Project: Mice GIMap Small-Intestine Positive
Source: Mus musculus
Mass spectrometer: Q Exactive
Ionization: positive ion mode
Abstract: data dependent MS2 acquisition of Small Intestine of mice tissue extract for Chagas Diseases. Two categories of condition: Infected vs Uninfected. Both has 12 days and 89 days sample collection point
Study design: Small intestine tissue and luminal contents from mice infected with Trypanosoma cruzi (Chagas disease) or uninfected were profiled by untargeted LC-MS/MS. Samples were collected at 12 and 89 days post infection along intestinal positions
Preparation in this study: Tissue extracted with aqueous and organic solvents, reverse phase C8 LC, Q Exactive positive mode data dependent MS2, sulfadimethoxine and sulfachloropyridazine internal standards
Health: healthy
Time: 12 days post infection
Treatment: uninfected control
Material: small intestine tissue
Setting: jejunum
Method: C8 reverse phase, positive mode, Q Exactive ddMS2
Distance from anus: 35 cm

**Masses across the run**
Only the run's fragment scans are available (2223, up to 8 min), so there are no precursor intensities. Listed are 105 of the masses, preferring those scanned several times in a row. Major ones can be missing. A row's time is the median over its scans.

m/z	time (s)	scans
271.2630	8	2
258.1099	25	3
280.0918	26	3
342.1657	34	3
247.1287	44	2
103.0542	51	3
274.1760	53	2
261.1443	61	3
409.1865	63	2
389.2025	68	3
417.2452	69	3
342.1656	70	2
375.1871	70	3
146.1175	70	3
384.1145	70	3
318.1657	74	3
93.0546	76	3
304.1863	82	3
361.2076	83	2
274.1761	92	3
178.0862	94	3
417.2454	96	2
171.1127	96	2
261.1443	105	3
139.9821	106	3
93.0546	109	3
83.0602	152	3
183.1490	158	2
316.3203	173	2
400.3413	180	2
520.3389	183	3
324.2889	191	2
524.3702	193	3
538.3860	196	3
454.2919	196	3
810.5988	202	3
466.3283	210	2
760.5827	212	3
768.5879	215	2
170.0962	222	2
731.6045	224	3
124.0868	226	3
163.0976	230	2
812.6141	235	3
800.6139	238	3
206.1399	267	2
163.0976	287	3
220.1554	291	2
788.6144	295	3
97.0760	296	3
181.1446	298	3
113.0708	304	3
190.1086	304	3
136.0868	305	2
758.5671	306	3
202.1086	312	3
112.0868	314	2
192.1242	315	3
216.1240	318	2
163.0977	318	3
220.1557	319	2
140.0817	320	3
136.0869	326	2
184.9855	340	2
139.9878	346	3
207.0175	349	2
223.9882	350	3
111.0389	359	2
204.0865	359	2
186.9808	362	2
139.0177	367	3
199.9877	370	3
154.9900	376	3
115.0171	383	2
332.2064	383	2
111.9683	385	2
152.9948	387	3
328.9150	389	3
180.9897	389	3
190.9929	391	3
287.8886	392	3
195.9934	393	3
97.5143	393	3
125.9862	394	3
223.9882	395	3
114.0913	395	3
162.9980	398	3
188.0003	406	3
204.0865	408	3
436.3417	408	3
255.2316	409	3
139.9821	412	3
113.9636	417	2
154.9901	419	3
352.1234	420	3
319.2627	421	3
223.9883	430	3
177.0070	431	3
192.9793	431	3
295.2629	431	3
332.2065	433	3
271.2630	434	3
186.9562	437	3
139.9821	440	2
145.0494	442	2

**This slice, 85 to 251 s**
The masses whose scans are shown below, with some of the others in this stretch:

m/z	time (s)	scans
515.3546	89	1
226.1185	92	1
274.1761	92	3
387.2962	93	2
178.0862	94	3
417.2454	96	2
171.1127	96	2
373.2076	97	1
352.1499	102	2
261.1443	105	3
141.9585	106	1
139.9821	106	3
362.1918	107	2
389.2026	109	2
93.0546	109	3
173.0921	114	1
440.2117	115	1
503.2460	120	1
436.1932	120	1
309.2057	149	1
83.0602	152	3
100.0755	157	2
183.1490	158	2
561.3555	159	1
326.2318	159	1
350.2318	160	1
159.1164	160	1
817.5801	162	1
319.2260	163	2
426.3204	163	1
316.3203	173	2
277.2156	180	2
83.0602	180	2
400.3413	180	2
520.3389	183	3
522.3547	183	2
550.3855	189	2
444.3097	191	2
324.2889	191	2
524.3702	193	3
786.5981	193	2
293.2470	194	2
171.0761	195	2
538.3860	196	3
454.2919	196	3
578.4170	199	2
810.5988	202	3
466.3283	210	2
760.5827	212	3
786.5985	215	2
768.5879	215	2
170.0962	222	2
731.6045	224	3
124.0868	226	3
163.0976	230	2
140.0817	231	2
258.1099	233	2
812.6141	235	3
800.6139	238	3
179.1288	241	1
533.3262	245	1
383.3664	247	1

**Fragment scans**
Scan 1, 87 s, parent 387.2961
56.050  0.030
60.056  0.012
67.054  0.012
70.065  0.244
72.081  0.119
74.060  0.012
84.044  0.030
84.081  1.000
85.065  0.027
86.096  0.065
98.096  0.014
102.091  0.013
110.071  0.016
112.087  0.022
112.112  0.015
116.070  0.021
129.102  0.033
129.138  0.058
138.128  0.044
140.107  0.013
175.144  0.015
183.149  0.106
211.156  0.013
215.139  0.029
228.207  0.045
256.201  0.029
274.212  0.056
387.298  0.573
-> Likely formula C19H38N4O4 ([M+H]+, ion C19H39N4O4+). (p = 0.86).
Peak assignments:
- 387.298 precursor
- 274.212 C13H28N3O3+
- 228.207 C12H26N3O+
- 183.149 C10H19N2O+
- 138.128 C9H16N+
- 129.138 C7H17N2+
- 86.096 C5H12N+
- 84.081 C5H10N+
- 72.081 C4H10N+
- 70.065 C4H8N+
Structure candidates for C19H38N4O4 [M+H]+, most likely first:
- 0.05 CCC(C)C(NC(=O)C(NC(=O)C(N)CCCCN(C)C)C(C)C)C(=O)O (in silico)
- 0.05 CC(C)CC(NC(=O)C(NC(=O)C(N)CCCCN(C)C)C(C)C)C(=O)O (in silico)
- 0.90 other

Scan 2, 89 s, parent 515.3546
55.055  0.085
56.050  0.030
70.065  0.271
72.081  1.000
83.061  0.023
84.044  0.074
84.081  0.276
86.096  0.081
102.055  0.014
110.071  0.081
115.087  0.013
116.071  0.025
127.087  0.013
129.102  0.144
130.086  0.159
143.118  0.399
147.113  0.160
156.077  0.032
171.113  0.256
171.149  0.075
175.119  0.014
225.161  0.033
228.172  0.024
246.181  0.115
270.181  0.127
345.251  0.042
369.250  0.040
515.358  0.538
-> Low-mass fragments fit 171.149 C9H19N2O+, 171.113 C8H15N2O2+, 147.113 C6H15N2O2+, 143.118 C7H15N2O+, 130.086 C6H12NO2+, 129.102 C6H13N2O+, 110.071 C5H8N3+, 86.096 C5H12N+, 84.081 C5H10N+, 84.044 C4H6NO+, 72.081 C4H10N+, 70.065 C4H8N+, 55.055 C4H7+. Possible markers: 84.081 (lysine or pipecolate immonium), 70.065 (proline immonium). Formula: undetermined. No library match.

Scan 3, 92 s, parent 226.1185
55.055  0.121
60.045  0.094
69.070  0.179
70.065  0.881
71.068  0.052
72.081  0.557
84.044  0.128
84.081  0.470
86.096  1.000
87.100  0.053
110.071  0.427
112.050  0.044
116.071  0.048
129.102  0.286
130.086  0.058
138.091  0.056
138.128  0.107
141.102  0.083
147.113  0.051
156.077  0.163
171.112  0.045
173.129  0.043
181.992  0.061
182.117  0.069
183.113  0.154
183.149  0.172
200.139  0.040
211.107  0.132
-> Ion formula probably C10H16N3O3+. (p = 0.54).
Peak assignments:
- 183.113 C9H15N2O2+ (HNCO lost)
- 171.112 C8H15N2O2+ (C2HNO lost)
- 156.077 C6H10N3O2+ (C4H6O lost)
- 141.102 C7H13N2O+ (C3H3NO2 lost)
- 138.128 C9H16N+ (CN2O3 lost)
- 138.091 C8H12NO+ (C2H4N2O2 lost)
- 130.086 C6H12NO2+ (C4H4N2O lost)
- 129.102 C6H13N2O+ (C4H3NO2 lost)
- 116.071 C5H10NO2+
- 112.050 C4H6N3O+
- 110.071 C5H8N3+
- 86.096 C5H12N+
- 84.081 C5H10N+
- 84.044 C4H6NO+
- 72.081 C4H10N+
- 70.065 C4H8N+
- 69.070 C5H9+
- 60.045 C2H6NO+
- 55.055 C4H7+

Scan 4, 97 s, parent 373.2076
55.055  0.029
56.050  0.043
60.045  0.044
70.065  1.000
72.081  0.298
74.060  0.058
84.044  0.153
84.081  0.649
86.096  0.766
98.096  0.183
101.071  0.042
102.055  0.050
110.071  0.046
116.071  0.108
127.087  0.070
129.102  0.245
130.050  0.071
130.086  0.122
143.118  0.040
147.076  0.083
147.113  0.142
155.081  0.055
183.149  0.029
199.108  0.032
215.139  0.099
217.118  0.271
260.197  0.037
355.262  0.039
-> Ranked ion formulas (unconfirmed): C16H29N4O6+, score 0.87. The first would be C16H28N4O6 as [M+H]+. If C16H29N4O6+: fragments: 217.118 C9H17N2O4+, 215.139 C10H19N2O3+, 155.081 C7H11N2O2+, 147.113 C6H15N2O2+, 147.076 C5H11N2O3+, 130.086 C6H12NO2+, 130.050 C5H8NO3+, 129.102 C6H13N2O+, 127.087 C6H11N2O+, 116.071 C5H10NO2+, 110.071 C5H8N3+, 102.055 C4H8NO2+, 101.071 C4H9N2O+, 98.096 C6H12N+, 86.096 C5H12N+, 84.081 C5H10N+, 84.044 C4H6NO+, 74.060 C3H8NO+, 72.081 C4H10N+, 70.065 C4H8N+, 60.045 C2H6NO+, 56.050 C3H6N+. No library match.

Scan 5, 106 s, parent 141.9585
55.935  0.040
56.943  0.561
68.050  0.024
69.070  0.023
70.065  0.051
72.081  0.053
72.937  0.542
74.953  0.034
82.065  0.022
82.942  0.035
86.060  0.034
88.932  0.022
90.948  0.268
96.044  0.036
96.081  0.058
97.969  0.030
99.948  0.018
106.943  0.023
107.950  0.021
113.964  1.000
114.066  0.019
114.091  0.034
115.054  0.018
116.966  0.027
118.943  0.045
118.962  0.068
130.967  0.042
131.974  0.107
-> Likely inorganic or metal-containing ion. (p = 0.80)

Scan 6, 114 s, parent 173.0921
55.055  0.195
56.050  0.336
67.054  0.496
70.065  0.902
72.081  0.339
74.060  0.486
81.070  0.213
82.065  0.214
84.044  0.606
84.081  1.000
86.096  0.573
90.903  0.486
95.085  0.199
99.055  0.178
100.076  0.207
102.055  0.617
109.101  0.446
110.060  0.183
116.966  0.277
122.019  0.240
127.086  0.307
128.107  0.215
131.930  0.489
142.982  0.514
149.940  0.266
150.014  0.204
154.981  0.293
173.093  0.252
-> Ion formula probably C7H13N2O3+. (p = 0.84).
Peak assignments:
- 173.093 precursor
- 127.086 C6H11N2O+ (CH2O2 lost)
- 110.060 C6H8NO+ (CH5NO2 lost)
- 102.055 C4H8NO2+ (C3H5NO lost)
- 100.076 C5H10NO+ (C2H3NO2 lost)
- 99.055 C4H7N2O+ (C3H6O2 lost)
- 86.096 C5H12N+ (C2HNO3 lost)
- 84.081 C5H10N+ (C2H3NO3 lost)
- 84.044 C4H6NO+ (C3H7NO2 lost)
- 82.065 C5H8N+ (C2H5NO3 lost)
- 81.070 C6H9+ (CH4N2O3 lost)
- 74.060 C3H8NO+ (C4H5NO2 lost)
- 72.081 C4H10N+
- 70.065 C4H8N+
- 67.054 C5H7+
- 56.050 C3H6N+
- 55.055 C4H7+

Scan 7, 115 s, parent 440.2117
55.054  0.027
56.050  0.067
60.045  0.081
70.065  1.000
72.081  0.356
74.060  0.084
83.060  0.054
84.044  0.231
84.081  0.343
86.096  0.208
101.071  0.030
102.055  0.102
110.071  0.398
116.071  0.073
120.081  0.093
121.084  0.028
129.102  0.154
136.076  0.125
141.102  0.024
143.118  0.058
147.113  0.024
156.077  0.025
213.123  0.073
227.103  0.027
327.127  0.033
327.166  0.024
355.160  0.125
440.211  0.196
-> Likely formula C17H31N5O7 ([M+Na]+, ion C17H31N5NaO7+). Another ion of the same compound would help confirm this. (p = 0.83).
Peak assignments:
- 440.211 precursor
- 213.123 C10H17N2O3+
- 143.118 C7H15N2O+
- 136.076 C8H10NO+
- 129.102 C6H13N2O+
- 120.081 C8H10N+
- 116.071 C5H10NO2+
- 110.071 C5H8N3+
- 102.055 C4H8NO2+
- 86.096 C5H12N+
- 84.081 C5H10N+
- 84.044 C4H6NO+
- 83.060 C4H7N2+
- 74.060 C3H8NO+
- 72.081 C4H10N+
- 70.065 C4H8N+
- 60.045 C2H6NO+
- 56.050 C3H6N+

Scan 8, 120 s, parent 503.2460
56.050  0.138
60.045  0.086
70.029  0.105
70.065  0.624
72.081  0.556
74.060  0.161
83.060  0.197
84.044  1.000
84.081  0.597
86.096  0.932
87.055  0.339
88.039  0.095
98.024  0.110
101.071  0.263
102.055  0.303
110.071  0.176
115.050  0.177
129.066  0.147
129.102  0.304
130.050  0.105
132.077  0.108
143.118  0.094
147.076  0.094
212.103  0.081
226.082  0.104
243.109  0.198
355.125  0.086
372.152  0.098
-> Low-mass fragments fit 147.076 C5H11N2O3+, 143.118 C7H15N2O+, 130.050 C5H8NO3+, 129.102 C6H13N2O+, 129.066 C5H9N2O2+, 115.050 C4H7N2O2+, 110.071 C5H8N3+, 102.055 C4H8NO2+, 101.071 C4H9N2O+, 98.024 C4H4NO2+, 88.039 C3H6NO2+, 87.055 C3H7N2O+, 86.096 C5H12N+, 84.081 C5H10N+, 84.044 C4H6NO+, 83.060 C4H7N2+, 74.060 C3H8NO+, 72.081 C4H10N+, 70.065 C4H8N+, 70.029 C3H4NO+, 60.045 C2H6NO+, 56.050 C3H6N+. Possible markers: 110.071 (histidine immonium), 86.096 (leucine or isoleucine immonium), 84.081 (lysine or pipecolate immonium). Formula: undetermined. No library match.

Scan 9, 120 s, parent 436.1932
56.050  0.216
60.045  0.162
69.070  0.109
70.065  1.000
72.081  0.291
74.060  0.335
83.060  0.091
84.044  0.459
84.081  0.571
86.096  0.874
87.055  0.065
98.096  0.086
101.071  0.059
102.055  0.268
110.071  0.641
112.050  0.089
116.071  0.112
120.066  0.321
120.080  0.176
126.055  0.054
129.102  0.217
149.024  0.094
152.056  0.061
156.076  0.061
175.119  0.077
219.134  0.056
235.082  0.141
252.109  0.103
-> Low-mass fragments fit 156.076 C6H10N3O2+, 129.102 C6H13N2O+, 120.080 C8H10N+, 120.066 C4H10NO3+, 116.071 C5H10NO2+, 112.050 C4H6N3O+, 110.071 C5H8N3+, 102.055 C4H8NO2+, 101.071 C4H9N2O+, 98.096 C6H12N+, 87.055 C3H7N2O+, 86.096 C5H12N+, 84.081 C5H10N+, 84.044 C4H6NO+, 83.060 C4H7N2+, 74.060 C3H8NO+, 72.081 C4H10N+, 70.065 C4H8N+, 69.070 C5H9+, 60.045 C2H6NO+, 56.050 C3H6N+. Possible markers: 120.080 (phenylalanine immonium), 110.071 (histidine immonium), 86.096 (leucine or isoleucine immonium). Ranked ion formulas (unconfirmed): C18H26N7O6+, score 0.09. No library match.

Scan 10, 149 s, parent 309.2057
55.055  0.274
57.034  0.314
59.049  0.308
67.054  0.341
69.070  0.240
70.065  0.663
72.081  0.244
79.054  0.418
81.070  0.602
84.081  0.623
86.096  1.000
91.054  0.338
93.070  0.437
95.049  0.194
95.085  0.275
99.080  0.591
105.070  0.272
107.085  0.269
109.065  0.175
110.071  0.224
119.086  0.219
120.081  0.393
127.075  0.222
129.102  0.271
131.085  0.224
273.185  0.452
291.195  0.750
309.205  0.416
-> Losses from the precursor: H2O to 291.195, 2 H2O to 273.185. Low-mass fragments fit 131.085 C10H11+, 129.102 C6H13N2O+, 127.075 C7H11O2+, 120.081 C8H10N+, 119.086 C9H11+, 110.071 C5H8N3+, 109.065 C7H9O+, 107.085 C8H11+, 105.070 C8H9+, 99.080 C6H11O+, 95.085 C7H11+, 95.049 C6H7O+, 93.070 C7H9+, 91.054 C7H7+, 86.096 C5H12N+, 84.081 C5H10N+, 81.070 C6H9+, 79.054 C6H7+, 72.081 C4H10N+, 70.065 C4H8N+, 69.070 C5H9+, 67.054 C5H7+, 59.049 C3H7O+, 57.034 C3H5O+, 55.055 C4H7+. Possible markers: 120.081 (phenylalanine immonium), 110.071 (histidine immonium), 91.054 (benzyl or tropylium). Formula: undetermined. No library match.

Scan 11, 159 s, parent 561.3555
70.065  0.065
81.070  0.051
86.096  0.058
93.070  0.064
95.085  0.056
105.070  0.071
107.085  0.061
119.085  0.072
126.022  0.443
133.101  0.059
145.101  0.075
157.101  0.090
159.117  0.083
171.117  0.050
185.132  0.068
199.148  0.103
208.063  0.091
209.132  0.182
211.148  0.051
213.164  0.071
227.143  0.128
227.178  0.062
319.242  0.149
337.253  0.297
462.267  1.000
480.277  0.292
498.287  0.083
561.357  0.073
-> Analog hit: Taurocholic acid | CC(CCC(O)=NCCS(=O)(=O)O)C1CCC2C3C(O)CC4CC(O)CCC4(C)C3CC(O)C12C | [M+NH4]+ | delta +28.0313 | +C2H4. Likely C28H49NO7S, observed as [M+NH4]+. The formula is firmer than the structure.
Peak assignments:
- 561.357 precursor
- 498.287 C26H44NO6S+
- 480.277 C26H42NO5S+
- 462.267 C26H40NO4S+
- 337.253 C16H37N2O3S+
- 319.242 C16H35N2O2S+
- 227.178 C17H23+
- 227.143 C16H19O+
- 213.164 C16H21+
- 211.148 C16H19+
- 208.063 C7H14NO4S+
- 199.148 C15H19+
- 185.132 C14H17+
- 171.117 C13H15+
- 159.117 C12H15+
- 157.101 C12H13+
- 145.101 C11H13+
- 133.101 C10H13+
- 126.022 C2H8NO3S+
- 119.085 C9H11+
- 107.085 C8H11+
- 105.070 C8H9+
- 95.085 C7H11+
- 93.070 C7H9+
- 81.070 C6H9+

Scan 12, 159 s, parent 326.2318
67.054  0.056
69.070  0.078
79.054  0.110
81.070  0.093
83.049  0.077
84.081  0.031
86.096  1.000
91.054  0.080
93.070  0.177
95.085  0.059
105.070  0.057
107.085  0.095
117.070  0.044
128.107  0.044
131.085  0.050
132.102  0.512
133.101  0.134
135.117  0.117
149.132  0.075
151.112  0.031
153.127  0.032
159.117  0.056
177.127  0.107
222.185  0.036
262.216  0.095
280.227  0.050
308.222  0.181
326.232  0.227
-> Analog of JA-L-Ile (CCC=CCC1C(=O)CCC1CC(=O)NC(C(=O)O)C(C)CC); mass difference +2.0157, +H2. That gives C18H31NO4 ([M+H]+). The formula is firmer than the structure.
Peak assignments:
- 326.232 precursor
- 308.222 C18H30NO3+ (H2O lost)
- 280.227 C17H30NO2+ (CH2O2 lost)
- 262.216 C17H28NO+ (CH2O2 + H2O lost)
- 177.127 C12H17O+
- 153.127 C10H17O+
- 151.112 C10H15O+
- 149.132 C11H17+
- 135.117 C10H15+
- 133.101 C10H13+
- 132.102 C6H14NO2+
- 131.085 C10H11+
- 128.107 C7H14NO+
- 107.085 C8H11+
- 105.070 C8H9+
- 95.085 C7H11+
- 93.070 C7H9+
- 91.054 C7H7+
- 86.096 C5H12N+
- 83.049 C5H7O+
- 81.070 C6H9+
- 79.054 C6H7+
- 69.070 C5H9+
- 67.054 C5H7+

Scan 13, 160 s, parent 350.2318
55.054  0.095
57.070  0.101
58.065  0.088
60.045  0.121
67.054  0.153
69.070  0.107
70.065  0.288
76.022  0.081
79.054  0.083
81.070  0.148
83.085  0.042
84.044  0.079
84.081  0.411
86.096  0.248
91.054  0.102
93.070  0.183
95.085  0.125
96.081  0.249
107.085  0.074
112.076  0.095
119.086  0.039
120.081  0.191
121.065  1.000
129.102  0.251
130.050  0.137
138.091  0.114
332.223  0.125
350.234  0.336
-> The ion is C20H32NO4+. (p = 0.95).
Peak assignments:
- 350.234 precursor
- 332.223 C20H30NO3+ (H2O lost)
- 138.091 C8H12NO+
- 130.050 C5H8NO3+
- 121.065 C8H9O+
- 120.081 C8H10N+
- 112.076 C6H10NO+
- 107.085 C8H11+
- 96.081 C6H10N+
- 95.085 C7H11+
- 93.070 C7H9+
- 91.054 C7H7+
- 86.096 C5H12N+
- 84.081 C5H10N+
- 84.044 C4H6NO+
- 83.085 C6H11+
- 81.070 C6H9+
- 79.054 C6H7+
- 70.065 C4H8N+
- 69.070 C5H9+
- 67.054 C5H7+
- 60.045 C2H6NO+
- 58.065 C3H8N+
- 57.070 C4H9+
- 55.054 C4H7+

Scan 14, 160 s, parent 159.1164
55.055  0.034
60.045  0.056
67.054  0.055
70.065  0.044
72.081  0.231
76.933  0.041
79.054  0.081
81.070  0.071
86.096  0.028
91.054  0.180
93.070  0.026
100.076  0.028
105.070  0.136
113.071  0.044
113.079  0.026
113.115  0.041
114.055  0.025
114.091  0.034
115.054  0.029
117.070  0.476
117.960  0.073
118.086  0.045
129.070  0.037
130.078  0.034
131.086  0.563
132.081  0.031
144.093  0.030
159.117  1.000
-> The ion is C12H15+. (p = 1.00).
Peak assignments:
- 159.117 precursor
- 131.086 C10H11+ (C2H4 lost)
- 129.070 C10H9+ (C2H6 lost)
- 117.070 C9H9+ (C3H6 lost)
- 115.054 C9H7+ (C3H8 lost)
- 105.070 C8H9+ (C4H6 lost)
- 93.070 C7H9+ (C5H6 lost)
- 91.054 C7H7+ (C5H8 lost)
- 81.070 C6H9+ (C6H6 lost)
- 79.054 C6H7+ (C6H8 lost)
- 67.054 C5H7+ (C7H8 lost)
- 55.055 C4H7+

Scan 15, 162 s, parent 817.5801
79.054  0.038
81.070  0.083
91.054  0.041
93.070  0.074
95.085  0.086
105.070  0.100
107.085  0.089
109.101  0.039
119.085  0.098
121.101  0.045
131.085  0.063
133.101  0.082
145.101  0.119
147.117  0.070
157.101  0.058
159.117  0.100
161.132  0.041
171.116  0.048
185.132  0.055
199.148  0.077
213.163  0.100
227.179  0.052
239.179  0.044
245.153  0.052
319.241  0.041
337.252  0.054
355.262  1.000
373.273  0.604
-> The ion is C48H81O10+. (p = 1.00).
Peak assignments:
- 373.273 C24H37O3+
- 355.262 C24H35O2+
- 337.252 C24H33O+
- 319.241 C24H31+
- 245.153 C16H21O2+
- 239.179 C18H23+
- 227.179 C17H23+
- 213.163 C16H21+
- 199.148 C15H19+
- 185.132 C14H17+
- 171.116 C13H15+
- 161.132 C12H17+
- 159.117 C12H15+
- 157.101 C12H13+
- 147.117 C11H15+
- 145.101 C11H13+
- 133.101 C10H13+
- 131.085 C10H11+
- 121.101 C9H13+
- 119.085 C9H11+
- 107.085 C8H11+
- 105.070 C8H9+
- 95.085 C7H11+
- 93.070 C7H9+
- 91.054 C7H7+
- 81.070 C6H9+

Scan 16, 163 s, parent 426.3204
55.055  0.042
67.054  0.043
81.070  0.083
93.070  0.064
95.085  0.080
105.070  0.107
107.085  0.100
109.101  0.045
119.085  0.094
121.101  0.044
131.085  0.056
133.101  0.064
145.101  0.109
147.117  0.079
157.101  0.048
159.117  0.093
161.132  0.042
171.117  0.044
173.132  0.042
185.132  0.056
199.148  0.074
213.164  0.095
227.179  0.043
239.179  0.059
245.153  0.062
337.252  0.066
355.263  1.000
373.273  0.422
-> Neutral formula C24H40O5 ([M+NH4]+); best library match cholic acid, SMILES CC(CCC(=O)O)C1CCC2C3C(O)CC4CC(O)CCC4(C)C3CC(O)C12C.
Peak assignments:
- 373.273 C24H37O3+ (2 H2O + NH3 lost)
- 355.263 C24H35O2+
- 337.252 C24H33O+
- 227.179 C17H23+
- 213.164 C16H21+
- 199.148 C15H19+
- 185.132 C14H17+
- 173.132 C13H17+
- 171.117 C13H15+
- 161.132 C12H17+
- 159.117 C12H15+
- 157.101 C12H13+
- 147.117 C11H15+
- 145.101 C11H13+
- 133.101 C10H13+
- 131.085 C10H11+
- 121.101 C9H13+
- 119.085 C9H11+
- 109.101 C8H13+
- 107.085 C8H11+
- 105.070 C8H9+
- 95.085 C7H11+
- 93.070 C7H9+
- 81.070 C6H9+
- 67.054 C5H7+
- 55.055 C4H7+

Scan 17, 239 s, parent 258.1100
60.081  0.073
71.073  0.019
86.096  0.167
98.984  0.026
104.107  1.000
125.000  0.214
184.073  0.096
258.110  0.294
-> The ion is C8H21NO6P+. (p = 1.00). Likely class: Glycerophospholipids.
Peak assignments:
- 258.110 precursor
- 184.073 C5H15NO4P+ (C3H6O2 lost)
- 125.000 C2H6O4P+
- 104.107 C5H14NO+
- 86.096 C5H12N+
- 60.081 C3H10N+

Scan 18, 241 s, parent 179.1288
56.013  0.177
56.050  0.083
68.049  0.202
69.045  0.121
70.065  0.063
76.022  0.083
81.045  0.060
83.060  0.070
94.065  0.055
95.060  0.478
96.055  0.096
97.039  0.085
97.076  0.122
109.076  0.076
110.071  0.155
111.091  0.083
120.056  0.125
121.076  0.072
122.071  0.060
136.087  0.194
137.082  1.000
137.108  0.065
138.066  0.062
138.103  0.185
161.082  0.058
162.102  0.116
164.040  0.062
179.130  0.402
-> The ion is C9H15N4+. (p = 1.00).
Peak assignments:
- 179.130 precursor
- 162.102 C9H12N3+ (NH3 lost)
- 138.103 C7H12N3+ (C2H3N lost)
- 137.108 C8H13N2+ (CH2N2 lost)
- 137.082 C6H9N4+ (C3H6 lost)
- 136.087 C7H10N3+ (C2H5N lost)
- 122.071 C6H8N3+ (C3H7N lost)
- 121.076 C7H9N2+ (C2H6N2 lost)
- 120.056 C6H6N3+ (C3H9N lost)
- 111.091 C6H11N2+ (C3H4N2 lost)
- 110.071 C5H8N3+ (C4H7N lost)
- 109.076 C6H9N2+ (C3H6N2 lost)
- 97.076 C5H9N2+ (C4H6N2 lost)
- 96.055 C4H6N3+ (C5H9N lost)
- 95.060 C5H7N2+ (C4H8N2 lost)
- 94.065 C6H8N+ (C3H7N3 lost)
- 83.060 C4H7N2+ (C5H8N2 lost)
- 81.045 C4H5N2+ (C5H10N2 lost)
- 70.065 C4H8N+
- 69.045 C3H5N2+
- 68.049 C4H6N+
- 56.050 C3H6N+

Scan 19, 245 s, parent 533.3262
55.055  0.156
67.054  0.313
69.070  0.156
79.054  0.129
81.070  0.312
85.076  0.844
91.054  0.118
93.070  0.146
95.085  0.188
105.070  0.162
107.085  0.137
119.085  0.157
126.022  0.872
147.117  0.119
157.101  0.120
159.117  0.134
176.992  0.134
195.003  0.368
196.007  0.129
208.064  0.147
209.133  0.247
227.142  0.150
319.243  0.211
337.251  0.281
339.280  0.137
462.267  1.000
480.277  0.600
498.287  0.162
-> C26H45NO7S, [M+NH4]+: Taurocholic acid or an isomer (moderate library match). C12CC(O)C3(C)C(C(C)CCC(O)=NCCS(=O)(=O)O)CCC3C1C(O)CC1CC(O)CCC12C.
Peak assignments:
- 498.287 C26H44NO6S+ (H2O + NH3 lost)
- 480.277 C26H42NO5S+ (2 H2O + NH3 lost)
- 462.267 C26H40NO4S+
- 227.142 C16H19O+
- 208.064 C7H14NO4S+
- 159.117 C12H15+
- 157.101 C12H13+
- 147.117 C11H15+
- 126.022 C2H8NO3S+
- 119.085 C9H11+
- 107.085 C8H11+
- 105.070 C8H9+
- 95.085 C7H11+
- 93.070 C7H9+
- 91.054 C7H7+
- 81.070 C6H9+
- 79.054 C6H7+
- 67.054 C5H7+
- 55.055 C4H7+

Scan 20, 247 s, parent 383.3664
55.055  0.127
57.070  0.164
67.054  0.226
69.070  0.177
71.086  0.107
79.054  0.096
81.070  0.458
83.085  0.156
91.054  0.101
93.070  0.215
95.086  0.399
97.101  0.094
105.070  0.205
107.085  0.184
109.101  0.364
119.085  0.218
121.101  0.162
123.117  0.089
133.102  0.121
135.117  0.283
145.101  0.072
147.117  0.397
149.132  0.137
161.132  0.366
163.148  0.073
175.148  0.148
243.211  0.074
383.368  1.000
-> The ion is C28H47+. (p = 1.00).
Peak assignments:
- 383.368 precursor
- 243.211 C18H27+
- 175.148 C13H19+
- 163.148 C12H19+
- 161.132 C12H17+
- 149.132 C11H17+
- 147.117 C11H15+
- 145.101 C11H13+
- 135.117 C10H15+
- 133.102 C10H13+
- 123.117 C9H15+
- 121.101 C9H13+
- 119.085 C9H11+
- 109.101 C8H13+
- 107.085 C8H11+
- 105.070 C8H9+
- 97.101 C7H13+
- 95.086 C7H11+
- 93.070 C7H9+
- 91.054 C7H7+
- 83.085 C6H11+
- 81.070 C6H9+
- 79.054 C6H7+
- 71.086 C5H11+
- 69.070 C5H9+
- 67.054 C5H7+
- 57.070 C4H9+
- 55.055 C4H7+
Structure candidates, most likely first:
- 0.26 Campesterol, CC(C)C(C)CCC(C)C1CCC2C3CC=C4CC(O)CCC4(C)C3CCC12C as [M+H-H2O]+
- 0.04 6alpha-hydroxycampestanol, CC(C)C(C)CCC(C)C1CCC2C3CC(O)C4CC(O)CCC4(C)C3CCC12C as [M+H-2H2O]+
- 0.70 other

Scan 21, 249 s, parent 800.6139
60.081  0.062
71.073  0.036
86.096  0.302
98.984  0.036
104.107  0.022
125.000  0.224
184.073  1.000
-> The ion is C45H87NO8P+. (p = 1.00).
Peak assignments:
- 184.073 C5H15NO4P+
- 125.000 C2H6O4P+
- 86.096 C5H12N+
- 60.081 C3H10N+

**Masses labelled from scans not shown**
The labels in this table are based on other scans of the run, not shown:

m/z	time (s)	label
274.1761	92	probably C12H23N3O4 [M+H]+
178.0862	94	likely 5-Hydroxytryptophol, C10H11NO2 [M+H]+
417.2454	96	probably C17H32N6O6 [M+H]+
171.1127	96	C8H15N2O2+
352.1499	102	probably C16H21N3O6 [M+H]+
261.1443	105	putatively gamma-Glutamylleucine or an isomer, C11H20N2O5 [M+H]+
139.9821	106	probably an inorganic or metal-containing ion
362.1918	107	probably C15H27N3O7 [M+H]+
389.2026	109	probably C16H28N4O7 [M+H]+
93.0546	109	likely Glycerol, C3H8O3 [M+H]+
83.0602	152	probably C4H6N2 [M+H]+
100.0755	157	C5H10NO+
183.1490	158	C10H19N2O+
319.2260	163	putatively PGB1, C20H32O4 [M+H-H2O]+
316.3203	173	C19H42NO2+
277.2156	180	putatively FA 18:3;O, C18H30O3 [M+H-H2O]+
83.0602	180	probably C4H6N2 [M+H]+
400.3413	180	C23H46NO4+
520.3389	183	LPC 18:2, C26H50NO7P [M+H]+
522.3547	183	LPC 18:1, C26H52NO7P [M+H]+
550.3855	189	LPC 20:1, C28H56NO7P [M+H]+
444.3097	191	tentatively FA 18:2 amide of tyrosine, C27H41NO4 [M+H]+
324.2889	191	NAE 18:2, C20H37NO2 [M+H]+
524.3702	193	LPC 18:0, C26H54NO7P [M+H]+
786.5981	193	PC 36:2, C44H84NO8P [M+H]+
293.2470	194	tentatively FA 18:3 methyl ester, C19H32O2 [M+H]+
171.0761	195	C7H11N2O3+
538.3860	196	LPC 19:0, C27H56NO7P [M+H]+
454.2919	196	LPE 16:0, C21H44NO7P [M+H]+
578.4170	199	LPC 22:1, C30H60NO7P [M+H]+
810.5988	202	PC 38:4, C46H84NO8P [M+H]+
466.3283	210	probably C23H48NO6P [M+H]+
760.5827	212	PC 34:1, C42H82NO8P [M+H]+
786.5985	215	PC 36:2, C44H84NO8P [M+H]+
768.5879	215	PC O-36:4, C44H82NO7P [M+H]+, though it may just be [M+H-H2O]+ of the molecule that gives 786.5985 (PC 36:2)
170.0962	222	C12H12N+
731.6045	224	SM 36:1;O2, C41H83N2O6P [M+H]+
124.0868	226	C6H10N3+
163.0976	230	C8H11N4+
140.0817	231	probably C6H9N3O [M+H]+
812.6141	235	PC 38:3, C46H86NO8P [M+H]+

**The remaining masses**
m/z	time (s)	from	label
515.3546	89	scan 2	unknown
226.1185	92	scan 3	tentatively C10H16N3O3+
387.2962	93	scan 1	probably C19H38N4O4 [M+H]+
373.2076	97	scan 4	unknown
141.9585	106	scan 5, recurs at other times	probably an inorganic or metal-containing ion (perhaps background, or a peak's tail)
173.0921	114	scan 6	tentatively C7H13N2O3+
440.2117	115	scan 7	probably C17H31N5O7 [M+Na]+
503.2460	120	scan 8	unknown
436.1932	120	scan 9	unknown
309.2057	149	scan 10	unknown
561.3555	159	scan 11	probably C28H49NO7S [M+NH4]+
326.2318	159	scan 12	probably C18H31NO4 [M+H]+
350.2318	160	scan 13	C20H32NO4+
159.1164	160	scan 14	C12H15+
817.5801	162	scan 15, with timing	probably [2M+H]+ of the molecule that gives 426.3204 (putatively cholic acid)
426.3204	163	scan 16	putatively cholic acid, C24H40O5 [M+NH4]+
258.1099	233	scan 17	C8H21NO6P+
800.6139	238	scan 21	C45H87NO8P+
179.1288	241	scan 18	C9H15N4+
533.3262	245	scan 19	tentatively Taurocholic acid or an isomer, C26H45NO7S [M+NH4]+
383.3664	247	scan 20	C28H47+

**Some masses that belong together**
- At 163 s, 2 masses probably come from one molecule, putatively cholic acid (C24H40O5): 426.3204 [M+NH4]+ and 817.5801 [2M+H]+.